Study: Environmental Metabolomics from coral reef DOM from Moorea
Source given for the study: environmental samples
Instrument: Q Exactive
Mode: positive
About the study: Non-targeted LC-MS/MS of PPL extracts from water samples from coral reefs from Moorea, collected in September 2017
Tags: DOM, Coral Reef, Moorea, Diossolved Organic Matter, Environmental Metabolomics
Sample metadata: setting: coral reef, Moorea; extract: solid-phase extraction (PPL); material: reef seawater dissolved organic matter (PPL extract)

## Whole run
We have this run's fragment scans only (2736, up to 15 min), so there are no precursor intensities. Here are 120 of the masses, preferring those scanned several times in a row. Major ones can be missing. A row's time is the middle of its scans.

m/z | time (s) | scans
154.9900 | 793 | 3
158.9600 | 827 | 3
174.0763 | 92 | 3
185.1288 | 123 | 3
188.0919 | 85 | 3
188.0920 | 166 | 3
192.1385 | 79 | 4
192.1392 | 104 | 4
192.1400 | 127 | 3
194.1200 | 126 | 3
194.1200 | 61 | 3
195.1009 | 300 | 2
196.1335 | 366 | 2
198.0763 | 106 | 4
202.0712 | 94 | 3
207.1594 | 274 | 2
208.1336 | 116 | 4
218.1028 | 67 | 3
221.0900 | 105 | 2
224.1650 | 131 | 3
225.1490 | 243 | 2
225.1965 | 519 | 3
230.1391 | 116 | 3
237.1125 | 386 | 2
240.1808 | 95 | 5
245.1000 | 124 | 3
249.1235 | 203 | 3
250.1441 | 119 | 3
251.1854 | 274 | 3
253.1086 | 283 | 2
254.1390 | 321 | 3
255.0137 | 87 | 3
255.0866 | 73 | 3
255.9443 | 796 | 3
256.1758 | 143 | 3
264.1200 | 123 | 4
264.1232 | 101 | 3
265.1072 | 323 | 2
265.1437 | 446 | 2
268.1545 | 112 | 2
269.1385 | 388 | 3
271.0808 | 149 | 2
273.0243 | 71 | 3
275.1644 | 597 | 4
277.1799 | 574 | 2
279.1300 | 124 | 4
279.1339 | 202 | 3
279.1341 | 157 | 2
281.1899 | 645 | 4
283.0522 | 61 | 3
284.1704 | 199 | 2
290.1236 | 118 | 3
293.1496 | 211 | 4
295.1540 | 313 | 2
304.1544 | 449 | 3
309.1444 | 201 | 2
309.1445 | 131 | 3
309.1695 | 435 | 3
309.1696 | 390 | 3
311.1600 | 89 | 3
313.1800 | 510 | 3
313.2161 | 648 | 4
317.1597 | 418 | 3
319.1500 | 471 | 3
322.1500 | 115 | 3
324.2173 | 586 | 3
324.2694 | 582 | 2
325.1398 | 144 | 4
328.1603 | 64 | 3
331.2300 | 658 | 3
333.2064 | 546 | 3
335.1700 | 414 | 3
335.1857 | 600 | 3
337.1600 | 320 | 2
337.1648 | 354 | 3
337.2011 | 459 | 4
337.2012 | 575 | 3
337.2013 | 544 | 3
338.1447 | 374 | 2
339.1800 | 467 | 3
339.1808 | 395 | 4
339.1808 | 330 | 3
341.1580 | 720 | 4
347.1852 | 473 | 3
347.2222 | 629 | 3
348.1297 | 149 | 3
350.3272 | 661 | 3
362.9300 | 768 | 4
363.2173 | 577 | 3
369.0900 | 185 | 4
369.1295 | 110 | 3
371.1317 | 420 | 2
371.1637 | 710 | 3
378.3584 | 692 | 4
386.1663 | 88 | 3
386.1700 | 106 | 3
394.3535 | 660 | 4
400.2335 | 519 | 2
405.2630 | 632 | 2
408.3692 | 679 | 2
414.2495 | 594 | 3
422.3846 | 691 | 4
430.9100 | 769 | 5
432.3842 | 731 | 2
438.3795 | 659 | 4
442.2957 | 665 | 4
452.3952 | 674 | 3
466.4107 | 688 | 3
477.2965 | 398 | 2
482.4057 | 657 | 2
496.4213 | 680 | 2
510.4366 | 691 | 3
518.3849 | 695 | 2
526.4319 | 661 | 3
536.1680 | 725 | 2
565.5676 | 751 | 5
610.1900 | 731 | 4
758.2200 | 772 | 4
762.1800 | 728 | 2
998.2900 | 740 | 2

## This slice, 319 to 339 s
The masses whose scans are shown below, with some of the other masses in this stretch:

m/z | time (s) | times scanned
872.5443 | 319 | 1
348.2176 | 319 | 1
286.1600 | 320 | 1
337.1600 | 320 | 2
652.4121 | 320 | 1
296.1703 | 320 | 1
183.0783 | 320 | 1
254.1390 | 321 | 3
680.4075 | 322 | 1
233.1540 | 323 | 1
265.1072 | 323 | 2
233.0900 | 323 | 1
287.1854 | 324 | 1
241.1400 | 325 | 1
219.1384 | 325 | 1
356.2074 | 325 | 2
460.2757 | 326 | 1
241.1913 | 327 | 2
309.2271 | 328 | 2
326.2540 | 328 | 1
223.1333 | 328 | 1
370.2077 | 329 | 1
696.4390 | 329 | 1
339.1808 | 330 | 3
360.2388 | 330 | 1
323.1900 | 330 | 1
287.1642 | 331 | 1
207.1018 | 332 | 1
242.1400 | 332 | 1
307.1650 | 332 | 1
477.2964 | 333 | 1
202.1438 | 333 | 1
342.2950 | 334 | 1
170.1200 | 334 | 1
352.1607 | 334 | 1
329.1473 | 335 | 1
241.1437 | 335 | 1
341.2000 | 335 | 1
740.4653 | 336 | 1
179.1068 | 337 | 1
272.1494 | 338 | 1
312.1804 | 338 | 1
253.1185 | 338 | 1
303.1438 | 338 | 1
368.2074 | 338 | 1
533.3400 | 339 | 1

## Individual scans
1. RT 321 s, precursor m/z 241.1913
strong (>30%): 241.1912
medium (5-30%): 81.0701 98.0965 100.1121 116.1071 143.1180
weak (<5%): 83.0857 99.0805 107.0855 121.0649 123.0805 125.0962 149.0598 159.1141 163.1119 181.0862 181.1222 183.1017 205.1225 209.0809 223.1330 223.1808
Ion formula C13H25N2O2+; adduct and structure open. (p = 0.93).
Fragment ions: m/z 81.0701 C6H9+ loss of C7H16N2O2; m/z 83.0857 C6H11+ loss of C7H14N2O2; m/z 98.0965 C6H12N+ loss of C7H13NO2; m/z 99.0805 C6H11O+ loss of C7H14N2O; m/z 100.1121 C6H14N+ loss of C7H11NO2; m/z 107.0855 C8H11+ loss of C5H14N2O2; m/z 116.1071 C6H14NO+ loss of C7H11NO; m/z 121.0649 C8H9O+; m/z 123.0805 C8H11O+ loss of C5H14N2O; m/z 125.0962 C8H13O+ loss of C5H12N2O; m/z 143.1180 C7H15N2O+ loss of C6H10O; m/z 163.1119 C11H15O+; m/z 181.1222 C11H17O2+ loss of C2H8N2; m/z 223.1808 C13H23N2O+ loss of H2O; m/z 241.1912 precursor

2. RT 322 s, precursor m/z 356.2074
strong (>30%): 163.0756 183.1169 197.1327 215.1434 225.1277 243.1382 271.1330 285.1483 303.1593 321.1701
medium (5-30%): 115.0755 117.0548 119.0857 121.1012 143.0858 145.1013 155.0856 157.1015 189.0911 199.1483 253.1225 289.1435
Ion formula C18H30NO6+; adduct and structure open. (p = 1.00).
Fragment ions: m/z 115.0755 C6H11O2+; m/z 117.0548 C5H9O3+; m/z 119.0857 C9H11+; m/z 121.1012 C9H13+; m/z 143.0858 C11H11+; m/z 155.0856 C12H11+; m/z 157.1015 C12H13+; m/z 163.0756 C10H11O2+ loss of C8H19NO4; m/z 183.1169 C14H15+; m/z 189.0911 C12H13O2+; m/z 197.1327 C15H17+; m/z 199.1483 C15H19+; m/z 215.1434 C15H19O+; m/z 225.1277 C16H17O+; m/z 243.1382 C16H19O2+; m/z 253.1225 C17H17O2+; m/z 271.1330 C17H19O3+; m/z 285.1483 C18H21O3+; m/z 289.1435 C17H21O4+; m/z 303.1593 C18H23O4+ loss of 2 H2O + NH3; m/z 321.1701 C18H25O5+ loss of H2O + NH3

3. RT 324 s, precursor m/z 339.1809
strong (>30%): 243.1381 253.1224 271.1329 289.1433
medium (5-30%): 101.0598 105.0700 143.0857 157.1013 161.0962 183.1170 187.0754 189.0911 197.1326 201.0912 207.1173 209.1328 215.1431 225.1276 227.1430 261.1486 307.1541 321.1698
Ion formula C18H27O6+; adduct and structure open. (p = 1.00).
Fragment ions: m/z 101.0598 C5H9O2+; m/z 105.0700 C8H9+; m/z 143.0857 C11H11+ loss of C7H16O6; m/z 157.1013 C12H13+ loss of C6H14O6; m/z 161.0962 C11H13O+ loss of C7H14O5; m/z 183.1170 C14H15+; m/z 189.0911 C12H13O2+ loss of C6H14O4; m/z 197.1326 C15H17+; m/z 207.1173 C16H15+; m/z 209.1328 C16H17+; m/z 215.1431 C15H19O+ loss of C3H8O5; m/z 225.1276 C16H17O+; m/z 227.1430 C16H19O+; m/z 243.1381 C16H19O2+; m/z 253.1224 C17H17O2+; m/z 261.1486 C16H21O3+ loss of C2H6O3; m/z 271.1329 C17H19O3+; m/z 289.1433 C17H21O4+; m/z 307.1541 C17H23O5+ loss of CH4O; m/z 321.1698 C18H25O5+ loss of H2O

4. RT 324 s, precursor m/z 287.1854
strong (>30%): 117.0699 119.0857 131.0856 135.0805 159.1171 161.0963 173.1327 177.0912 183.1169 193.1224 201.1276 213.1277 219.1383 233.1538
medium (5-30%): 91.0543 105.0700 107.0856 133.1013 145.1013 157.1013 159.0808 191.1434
Ion C15H27O5+, likely [M+H]+ of C15H26O5; structure open. (p = 0.95).
Fragment ions: m/z 91.0543 C7H7+; m/z 105.0700 C8H9+; m/z 107.0856 C8H11+ loss of C7H16O5; m/z 117.0699 C9H9+; m/z 119.0857 C9H11+; m/z 133.1013 C10H13+; m/z 135.0805 C9H11O+; m/z 157.1013 C12H13+; m/z 159.1171 C12H15+; m/z 173.1327 C13H17+; m/z 183.1169 C14H15+; m/z 191.1434 C13H19O+; m/z 193.1224 C12H17O2+; m/z 201.1276 C14H17O+; m/z 219.1383 C14H19O2+; m/z 233.1538 C15H21O2+ loss of 3 H2O

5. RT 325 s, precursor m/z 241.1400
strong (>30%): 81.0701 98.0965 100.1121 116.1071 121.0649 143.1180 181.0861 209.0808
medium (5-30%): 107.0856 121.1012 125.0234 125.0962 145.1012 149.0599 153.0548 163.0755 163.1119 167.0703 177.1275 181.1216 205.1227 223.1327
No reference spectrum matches. No formula scored well.

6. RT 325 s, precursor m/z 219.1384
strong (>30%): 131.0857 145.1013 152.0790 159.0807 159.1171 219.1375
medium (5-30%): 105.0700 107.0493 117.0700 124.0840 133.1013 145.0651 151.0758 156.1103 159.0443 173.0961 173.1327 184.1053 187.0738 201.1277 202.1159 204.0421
Ion C14H19O2+, likely [M+H]+ of C14H18O2; structure open. (p = 0.85).
Fragment ions: m/z 105.0700 C8H9+ loss of C6H10O2; m/z 107.0493 C7H7O+ loss of C7H12O; m/z 117.0700 C9H9+ loss of C5H10O2; m/z 133.1013 C10H13+ loss of C4H6O2; m/z 145.0651 C10H9O+ loss of C4H10O; m/z 151.0758 C9H11O2+ loss of C5H8; m/z 159.0807 C11H11O+ loss of C3H8O; m/z 159.1171 C12H15+ loss of C2H4O2; m/z 173.0961 C12H13O+ loss of C2H6O; m/z 173.1327 C13H17+ loss of CH2O2; m/z 201.1277 C14H17O+ loss of H2O; m/z 219.1375 precursor

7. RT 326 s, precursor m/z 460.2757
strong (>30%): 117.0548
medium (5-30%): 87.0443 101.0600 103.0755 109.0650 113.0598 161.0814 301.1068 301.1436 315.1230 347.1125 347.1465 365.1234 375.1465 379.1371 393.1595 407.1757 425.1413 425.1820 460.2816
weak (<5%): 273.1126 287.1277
Tentatively COC(=O)COCCOCCOCCOCCOCCOCCOCCOCCO or a related isomer (C19H38O11, [M+NH4]+). (p = 0.51).
Fragment ions: m/z 87.0443 C4H7O2+; m/z 101.0600 C5H9O2+; m/z 103.0755 C5H11O2+; m/z 109.0650 C7H9O+; m/z 113.0598 C6H9O2+; m/z 117.0548 C5H9O3+; m/z 161.0814 C7H13O4+
Structure candidates for C19H38O11 [M+NH4]+, most likely first: COC(=O)COCCOCCOCCOCCOCCOCCOCCOCCO, p=0.33; O=C(O)CCOCCOCCOCCOCCOCCOCCOCCOCCO, p=0.06; other, p=0.61

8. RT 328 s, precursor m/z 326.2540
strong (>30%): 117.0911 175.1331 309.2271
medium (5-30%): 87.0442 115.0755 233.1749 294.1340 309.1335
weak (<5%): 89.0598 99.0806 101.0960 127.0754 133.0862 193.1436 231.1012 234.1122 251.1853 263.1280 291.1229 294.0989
Ion C15H36NO6+, likely [M+NH4]+ of C15H32O6; structure open. (p = 0.97). Likely class: Organooxygen compounds.
Fragment ions: m/z 87.0442 C4H7O2+; m/z 89.0598 C4H9O2+; m/z 99.0806 C6H11O+; m/z 115.0755 C6H11O2+; m/z 117.0911 C6H13O2+; m/z 175.1331 C9H19O3+; m/z 193.1436 C9H21O4+ loss of C6H15NO2; m/z 233.1749 C12H25O4+; m/z 309.2271 C15H33O6+ loss of NH3

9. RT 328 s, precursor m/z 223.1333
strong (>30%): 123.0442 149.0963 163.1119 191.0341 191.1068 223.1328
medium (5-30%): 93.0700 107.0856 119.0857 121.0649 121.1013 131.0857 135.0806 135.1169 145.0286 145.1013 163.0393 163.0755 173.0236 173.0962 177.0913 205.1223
Ion formula C13H19O3+; adduct and structure open. (p = 1.00).
Fragment ions: m/z 93.0700 C7H9+ loss of C6H10O3; m/z 107.0856 C8H11+ loss of C5H8O3; m/z 119.0857 C9H11+ loss of C4H8O3; m/z 121.0649 C8H9O+ loss of C5H10O2; m/z 121.1013 C9H13+ loss of C4H6O3; m/z 123.0442 C7H7O2+ loss of C6H12O; m/z 135.0806 C9H11O+ loss of C4H8O2; m/z 135.1169 C10H15+ loss of C3H4O3; m/z 149.0963 C10H13O+ loss of C3H6O2; m/z 163.0755 C10H11O2+ loss of C3H8O; m/z 163.1119 C11H15O+ loss of C2H4O2; m/z 173.0962 C12H13O+; m/z 177.0913 C11H13O2+ loss of C2H6O; m/z 191.1068 C12H15O2+ loss of CH4O; m/z 205.1223 C13H17O2+ loss of H2O; m/z 223.1328 precursor

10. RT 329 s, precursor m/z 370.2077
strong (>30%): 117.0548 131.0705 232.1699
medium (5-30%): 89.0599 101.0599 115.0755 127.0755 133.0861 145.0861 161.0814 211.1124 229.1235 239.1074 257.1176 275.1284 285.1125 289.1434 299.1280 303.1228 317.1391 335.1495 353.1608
Tentative composition C15H32NO9+. The call may need more than this one scan. (p = 0.55).
Fragment ions: m/z 89.0599 C4H9O2+; m/z 101.0599 C5H9O2+; m/z 115.0755 C6H11O2+; m/z 117.0548 C5H9O3+; m/z 127.0755 C7H11O2+; m/z 131.0705 C6H11O3+; m/z 133.0861 C6H13O3+; m/z 161.0814 C7H13O4+

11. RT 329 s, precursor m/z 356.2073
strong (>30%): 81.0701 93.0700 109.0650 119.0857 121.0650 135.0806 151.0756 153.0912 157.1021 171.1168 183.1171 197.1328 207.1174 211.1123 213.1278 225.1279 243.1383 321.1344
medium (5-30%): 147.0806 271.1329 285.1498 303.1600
Probably not a sample metabolite as such: calcium adduct ion, CaC15H35NO4Na+. (p = 0.52)

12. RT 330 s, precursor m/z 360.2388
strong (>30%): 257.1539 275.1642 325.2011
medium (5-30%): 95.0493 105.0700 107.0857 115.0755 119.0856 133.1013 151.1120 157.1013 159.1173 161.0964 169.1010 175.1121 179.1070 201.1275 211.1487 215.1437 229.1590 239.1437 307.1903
Ion C18H34NO6+, likely [M+NH4]+ of C18H30O6; structure open. This scan alone may not settle the call. (p = 0.81).
Fragment ions: m/z 95.0493 C6H7O+; m/z 105.0700 C8H9+; m/z 107.0857 C8H11+; m/z 115.0755 C6H11O2+; m/z 119.0856 C9H11+; m/z 133.1013 C10H13+; m/z 151.1120 C10H15O+; m/z 157.1013 C12H13+; m/z 159.1173 C12H15+; m/z 161.0964 C11H13O+; m/z 169.1010 C13H13+; m/z 175.1121 C12H15O+; m/z 179.1070 C11H15O2+; m/z 211.1487 C16H19+; m/z 215.1437 C15H19O+; m/z 229.1590 C16H21O+; m/z 257.1539 C17H21O2+; m/z 275.1642 C17H23O3+; m/z 307.1903 C18H27O4+ loss of 2 H2O + NH3; m/z 325.2011 C18H29O5+ loss of H2O + NH3

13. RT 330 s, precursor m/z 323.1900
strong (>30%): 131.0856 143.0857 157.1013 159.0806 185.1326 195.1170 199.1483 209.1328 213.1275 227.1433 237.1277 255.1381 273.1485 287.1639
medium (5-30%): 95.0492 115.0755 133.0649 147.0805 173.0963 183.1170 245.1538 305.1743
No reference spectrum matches. No formula scored well. Fragments with one fitting formula: 157.1013 C12H13+, 143.0857 C11H11+, 115.0755 C6H11O2+, 95.0492 C6H7O+.

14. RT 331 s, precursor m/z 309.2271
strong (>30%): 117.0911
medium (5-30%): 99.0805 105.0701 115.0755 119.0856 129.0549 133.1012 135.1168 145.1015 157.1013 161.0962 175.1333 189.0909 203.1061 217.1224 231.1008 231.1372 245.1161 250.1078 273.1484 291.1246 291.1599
Appears at about the same time as scan 8, and together they fit one molecule, C15H32O6, as [M+NH4]+ there and [M+H]+ here. That would make the ion C15H33O6+.
Fragment ions: m/z 99.0805 C6H11O+; m/z 105.0701 C8H9+; m/z 115.0755 C6H11O2+; m/z 117.0911 C6H13O2+ loss of C9H20O4; m/z 119.0856 C9H11+; m/z 129.0549 C6H9O3+; m/z 133.1012 C10H13+; m/z 135.1168 C10H15+; m/z 157.1013 C12H13+; m/z 161.0962 C11H13O+; m/z 175.1333 C9H19O3+ loss of C6H14O3

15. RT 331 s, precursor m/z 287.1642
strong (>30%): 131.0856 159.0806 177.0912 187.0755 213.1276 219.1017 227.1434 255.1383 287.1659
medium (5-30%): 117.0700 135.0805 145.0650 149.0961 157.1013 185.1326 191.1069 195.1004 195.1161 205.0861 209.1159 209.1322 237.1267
Ion formula C18H23O3+; adduct and structure open. (p = 0.97).
Fragment ions: m/z 117.0700 C9H9+ loss of C9H14O3; m/z 135.0805 C9H11O+ loss of C9H12O2; m/z 145.0650 C10H9O+ loss of C8H14O2; m/z 149.0961 C10H13O+ loss of C8H10O2; m/z 157.1013 C12H13+ loss of C6H10O3; m/z 159.0806 C11H11O+ loss of C7H12O2; m/z 177.0912 C11H13O2+ loss of C7H10O; m/z 185.1326 C14H17+ loss of C4H6O3; m/z 187.0755 C12H11O2+ loss of C6H12O; m/z 191.1069 C12H15O2+ loss of C6H8O; m/z 195.1161 C15H15+ loss of C3H8O3; m/z 205.0861 C12H13O3+ loss of C6H10; m/z 209.1322 C16H17+ loss of C2H6O3; m/z 213.1276 C15H17O+ loss of C3H6O2; m/z 219.1017 C13H15O3+ loss of C5H8; m/z 227.1434 C16H19O+ loss of C2H4O2; m/z 255.1383 C17H19O2+ loss of CH4O; m/z 287.1659 precursor

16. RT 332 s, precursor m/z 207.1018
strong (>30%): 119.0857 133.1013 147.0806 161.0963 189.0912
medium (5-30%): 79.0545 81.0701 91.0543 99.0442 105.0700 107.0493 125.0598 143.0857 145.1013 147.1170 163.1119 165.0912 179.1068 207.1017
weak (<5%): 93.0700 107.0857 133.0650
Ion formula C12H15O3+; adduct and structure open. (p = 1.00).
Fragment ions: m/z 79.0545 C6H7+ loss of C6H8O3; m/z 81.0701 C6H9+ loss of C6H6O3; m/z 91.0543 C7H7+ loss of C5H8O3; m/z 99.0442 C5H7O2+ loss of C7H8O; m/z 105.0700 C8H9+ loss of C4H6O3; m/z 107.0493 C7H7O+ loss of C5H8O2; m/z 119.0857 C9H11+ loss of C3H4O3; m/z 125.0598 C7H9O2+ loss of C5H6O; m/z 133.1013 C10H13+ loss of C2H2O3; m/z 143.0857 C11H11+ loss of CH2O2 + H2O; m/z 147.0806 C10H11O+ loss of C2H4O2; m/z 161.0963 C11H13O+ loss of CH2O2; m/z 163.1119 C11H15O+ loss of CO2; m/z 165.0912 C10H13O2+ loss of C2H2O; m/z 179.1068 C11H15O2+ loss of CO; m/z 189.0912 C12H13O2+ loss of H2O; m/z 207.1017 precursor

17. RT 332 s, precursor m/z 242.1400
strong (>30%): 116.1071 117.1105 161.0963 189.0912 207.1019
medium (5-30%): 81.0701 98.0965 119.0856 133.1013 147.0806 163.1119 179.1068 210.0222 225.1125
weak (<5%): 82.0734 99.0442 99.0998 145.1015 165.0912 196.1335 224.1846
Ion formula C12H20NO4+; adduct and structure open. (p = 0.91).
Fragment ions: m/z 81.0701 C6H9+ loss of C6H11NO4; m/z 119.0856 C9H11+ loss of C3H9NO4; m/z 133.1013 C10H13+ loss of C2H7NO4; m/z 147.0806 C10H11O+; m/z 161.0963 C11H13O+; m/z 163.1119 C11H15O+ loss of CH5NO3; m/z 165.0912 C10H13O2+ loss of C2H7NO2; m/z 179.1068 C11H15O2+ loss of CH5NO2; m/z 189.0912 C12H13O2+ loss of 2 H2O + NH3; m/z 207.1019 C12H15O3+ loss of H2O + NH3; m/z 225.1125 C12H17O4+ loss of NH3

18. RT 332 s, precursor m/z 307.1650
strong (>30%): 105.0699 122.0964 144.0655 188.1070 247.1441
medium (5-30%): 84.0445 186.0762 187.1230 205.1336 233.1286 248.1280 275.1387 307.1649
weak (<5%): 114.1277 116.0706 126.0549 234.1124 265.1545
Ion C16H23N2O4+, likely [M+H]+ of C16H22N2O4; structure open. (p = 0.96).
Fragment ions: m/z 84.0445 C4H6NO+; m/z 105.0699 C8H9+; m/z 122.0964 C8H12N+ loss of C8H11NO4; m/z 144.0655 C6H10NO3+ loss of C10H13NO; m/z 186.0762 C8H12NO4+ loss of C8H11N; m/z 187.1230 C12H15N2+ loss of C4H8O4; m/z 188.1070 C12H14NO+ loss of C4H9NO3; m/z 205.1336 C12H17N2O+ loss of C4H6O3; m/z 233.1286 C13H17N2O2+ loss of C3H6O2; m/z 247.1441 C14H19N2O2+ loss of C2H4O2; m/z 248.1280 C14H18NO3+ loss of C2H5NO; m/z 275.1387 C15H19N2O3+ loss of CH4O; m/z 307.1649 precursor
Structure candidates for C16H22N2O4 [M+H]+, most likely first: COC(=O)C(CCC(=O)NCCc1ccccc1)NC(C)=O (in silico), p=0.21; other, p=0.79

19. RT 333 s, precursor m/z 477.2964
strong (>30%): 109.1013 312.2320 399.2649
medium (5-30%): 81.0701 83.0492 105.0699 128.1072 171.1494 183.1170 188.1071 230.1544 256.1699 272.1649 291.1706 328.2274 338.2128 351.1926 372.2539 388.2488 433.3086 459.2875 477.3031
Ion C26H41N2O6+, likely [M+H]+ of C26H40N2O6; structure open. (p = 0.84).
Fragment ions: m/z 81.0701 C6H9+; m/z 83.0492 C5H7O+; m/z 105.0699 C8H9+; m/z 109.1013 C8H13+; m/z 128.1072 C7H14NO+; m/z 171.1494 C9H19N2O+; m/z 183.1170 C14H15+; m/z 188.1071 C12H14NO+; m/z 230.1544 C15H20NO+; m/z 256.1699 C17H22NO+; m/z 272.1649 C17H22NO2+; m/z 291.1706 C16H23N2O3+ loss of C10H18O3; m/z 312.2320 C21H30NO+ loss of C5H11NO5; m/z 328.2274 C21H30NO2+ loss of C5H11NO4; m/z 351.1926 C18H27N2O5+ loss of C8H14O; m/z 372.2539 C23H34NO3+ loss of C3H7NO3; m/z 388.2488 C23H34NO4+ loss of C3H7NO2; m/z 399.2649 C24H35N2O3+ loss of C2H6O3; m/z 459.2875 C26H39N2O5+ loss of H2O

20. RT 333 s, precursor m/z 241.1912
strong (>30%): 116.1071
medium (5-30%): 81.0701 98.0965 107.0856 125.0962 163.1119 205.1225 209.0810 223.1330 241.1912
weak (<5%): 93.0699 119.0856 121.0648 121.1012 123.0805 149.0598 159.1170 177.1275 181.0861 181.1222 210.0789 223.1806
Ion formula C13H25N2O2+; adduct and structure open. (p = 1.00).
Fragment ions: m/z 81.0701 C6H9+ loss of C7H16N2O2; m/z 98.0965 C6H12N+ loss of C7H13NO2; m/z 107.0856 C8H11+ loss of C5H14N2O2; m/z 116.1071 C6H14NO+ loss of C7H11NO; m/z 121.0648 C8H9O+; m/z 125.0962 C8H13O+ loss of C5H12N2O; m/z 159.1170 C12H15+; m/z 163.1119 C11H15O+; m/z 241.1912 precursor

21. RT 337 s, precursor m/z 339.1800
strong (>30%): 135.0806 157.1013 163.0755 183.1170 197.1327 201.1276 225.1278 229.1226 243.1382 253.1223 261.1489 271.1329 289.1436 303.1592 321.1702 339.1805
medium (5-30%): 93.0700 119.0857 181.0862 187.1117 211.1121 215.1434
Ion formula C18H27O6+; adduct and structure open. (p = 1.00).
Fragment ions: m/z 93.0700 C7H9+; m/z 119.0857 C9H11+; m/z 135.0806 C9H11O+; m/z 157.1013 C12H13+ loss of C6H14O6; m/z 163.0755 C10H11O2+ loss of C8H16O4; m/z 181.0862 C10H13O3+ loss of C8H14O3; m/z 183.1170 C14H15+; m/z 187.1117 C13H15O+ loss of C5H12O5; m/z 197.1327 C15H17+; m/z 201.1276 C14H17O+ loss of C4H10O5; m/z 211.1121 C15H15O+; m/z 215.1434 C15H19O+ loss of C3H8O5; m/z 225.1278 C16H17O+; m/z 229.1226 C15H17O2+; m/z 243.1382 C16H19O2+; m/z 253.1223 C17H17O2+; m/z 261.1489 C16H21O3+ loss of C2H6O3; m/z 271.1329 C17H19O3+; m/z 289.1436 C17H21O4+; m/z 303.1592 C18H23O4+ loss of 2 H2O; m/z 321.1702 C18H25O5+ loss of H2O; m/z 339.1805 precursor

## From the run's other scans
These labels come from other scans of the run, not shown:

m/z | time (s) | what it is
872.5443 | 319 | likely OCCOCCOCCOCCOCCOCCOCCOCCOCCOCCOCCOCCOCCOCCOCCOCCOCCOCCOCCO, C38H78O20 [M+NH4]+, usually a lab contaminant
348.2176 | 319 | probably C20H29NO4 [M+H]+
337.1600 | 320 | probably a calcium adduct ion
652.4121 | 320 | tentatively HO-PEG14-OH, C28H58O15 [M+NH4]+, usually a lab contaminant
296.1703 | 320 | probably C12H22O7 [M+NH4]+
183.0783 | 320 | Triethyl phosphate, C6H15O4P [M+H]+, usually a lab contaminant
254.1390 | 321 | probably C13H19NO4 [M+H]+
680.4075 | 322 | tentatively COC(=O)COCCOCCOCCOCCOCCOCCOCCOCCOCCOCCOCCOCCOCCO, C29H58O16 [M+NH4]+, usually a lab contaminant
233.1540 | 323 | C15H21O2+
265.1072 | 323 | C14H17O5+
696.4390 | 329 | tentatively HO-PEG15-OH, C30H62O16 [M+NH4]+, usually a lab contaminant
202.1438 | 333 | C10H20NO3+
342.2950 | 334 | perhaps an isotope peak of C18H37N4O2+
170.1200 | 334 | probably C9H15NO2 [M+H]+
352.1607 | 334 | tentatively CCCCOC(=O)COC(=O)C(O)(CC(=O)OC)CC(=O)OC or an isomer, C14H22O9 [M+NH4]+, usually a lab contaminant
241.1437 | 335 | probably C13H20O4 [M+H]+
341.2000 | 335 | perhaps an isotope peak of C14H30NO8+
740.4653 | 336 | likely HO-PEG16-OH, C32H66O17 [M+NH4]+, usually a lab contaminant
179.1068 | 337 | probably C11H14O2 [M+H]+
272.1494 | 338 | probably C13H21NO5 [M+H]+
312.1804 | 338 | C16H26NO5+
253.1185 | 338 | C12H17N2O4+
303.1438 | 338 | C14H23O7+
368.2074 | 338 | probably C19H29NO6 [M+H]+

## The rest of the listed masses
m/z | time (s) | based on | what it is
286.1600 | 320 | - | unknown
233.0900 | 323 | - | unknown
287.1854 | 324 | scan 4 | probably C15H26O5 [M+H]+
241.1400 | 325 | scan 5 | unknown
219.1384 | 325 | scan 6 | probably C14H18O2 [M+H]+
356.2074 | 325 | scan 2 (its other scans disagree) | C18H30NO6+
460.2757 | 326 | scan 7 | tentatively COC(=O)COCCOCCOCCOCCOCCOCCOCCOCCO or an isomer, C19H38O11 [M+NH4]+, usually a lab contaminant
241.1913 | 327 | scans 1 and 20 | C13H25N2O2+
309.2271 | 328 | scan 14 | probably C15H32O6 [M+H]+
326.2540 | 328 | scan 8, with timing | probably [M+NH4]+ of the molecule that gives 309.2271 (C15H32O6)
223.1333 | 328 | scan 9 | C13H19O3+
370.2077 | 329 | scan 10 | tentatively C15H32NO9+
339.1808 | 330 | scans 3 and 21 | C18H27O6+
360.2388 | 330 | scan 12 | probably C18H30O6 [M+NH4]+
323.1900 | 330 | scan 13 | unknown
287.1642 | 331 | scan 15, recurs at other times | C18H23O3+ (perhaps background, or a peak's tail)
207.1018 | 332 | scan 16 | C12H15O3+
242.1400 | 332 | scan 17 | C12H20NO4+
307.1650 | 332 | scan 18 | probably C16H22N2O4 [M+H]+
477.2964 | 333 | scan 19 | probably C26H40N2O6 [M+H]+
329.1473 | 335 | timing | probably [M+Na]+ of the molecule that gives 307.1650 (C16H22N2O4)
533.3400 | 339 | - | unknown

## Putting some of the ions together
- At 328 s, 2 masses probably come from one molecule, C15H32O6: 309.2271 [M+H]+ and 326.2540 [M+NH4]+.
- At 332 s, 2 masses probably come from one molecule, C16H22N2O4: 307.1650 [M+H]+ and 329.1473 [M+Na]+.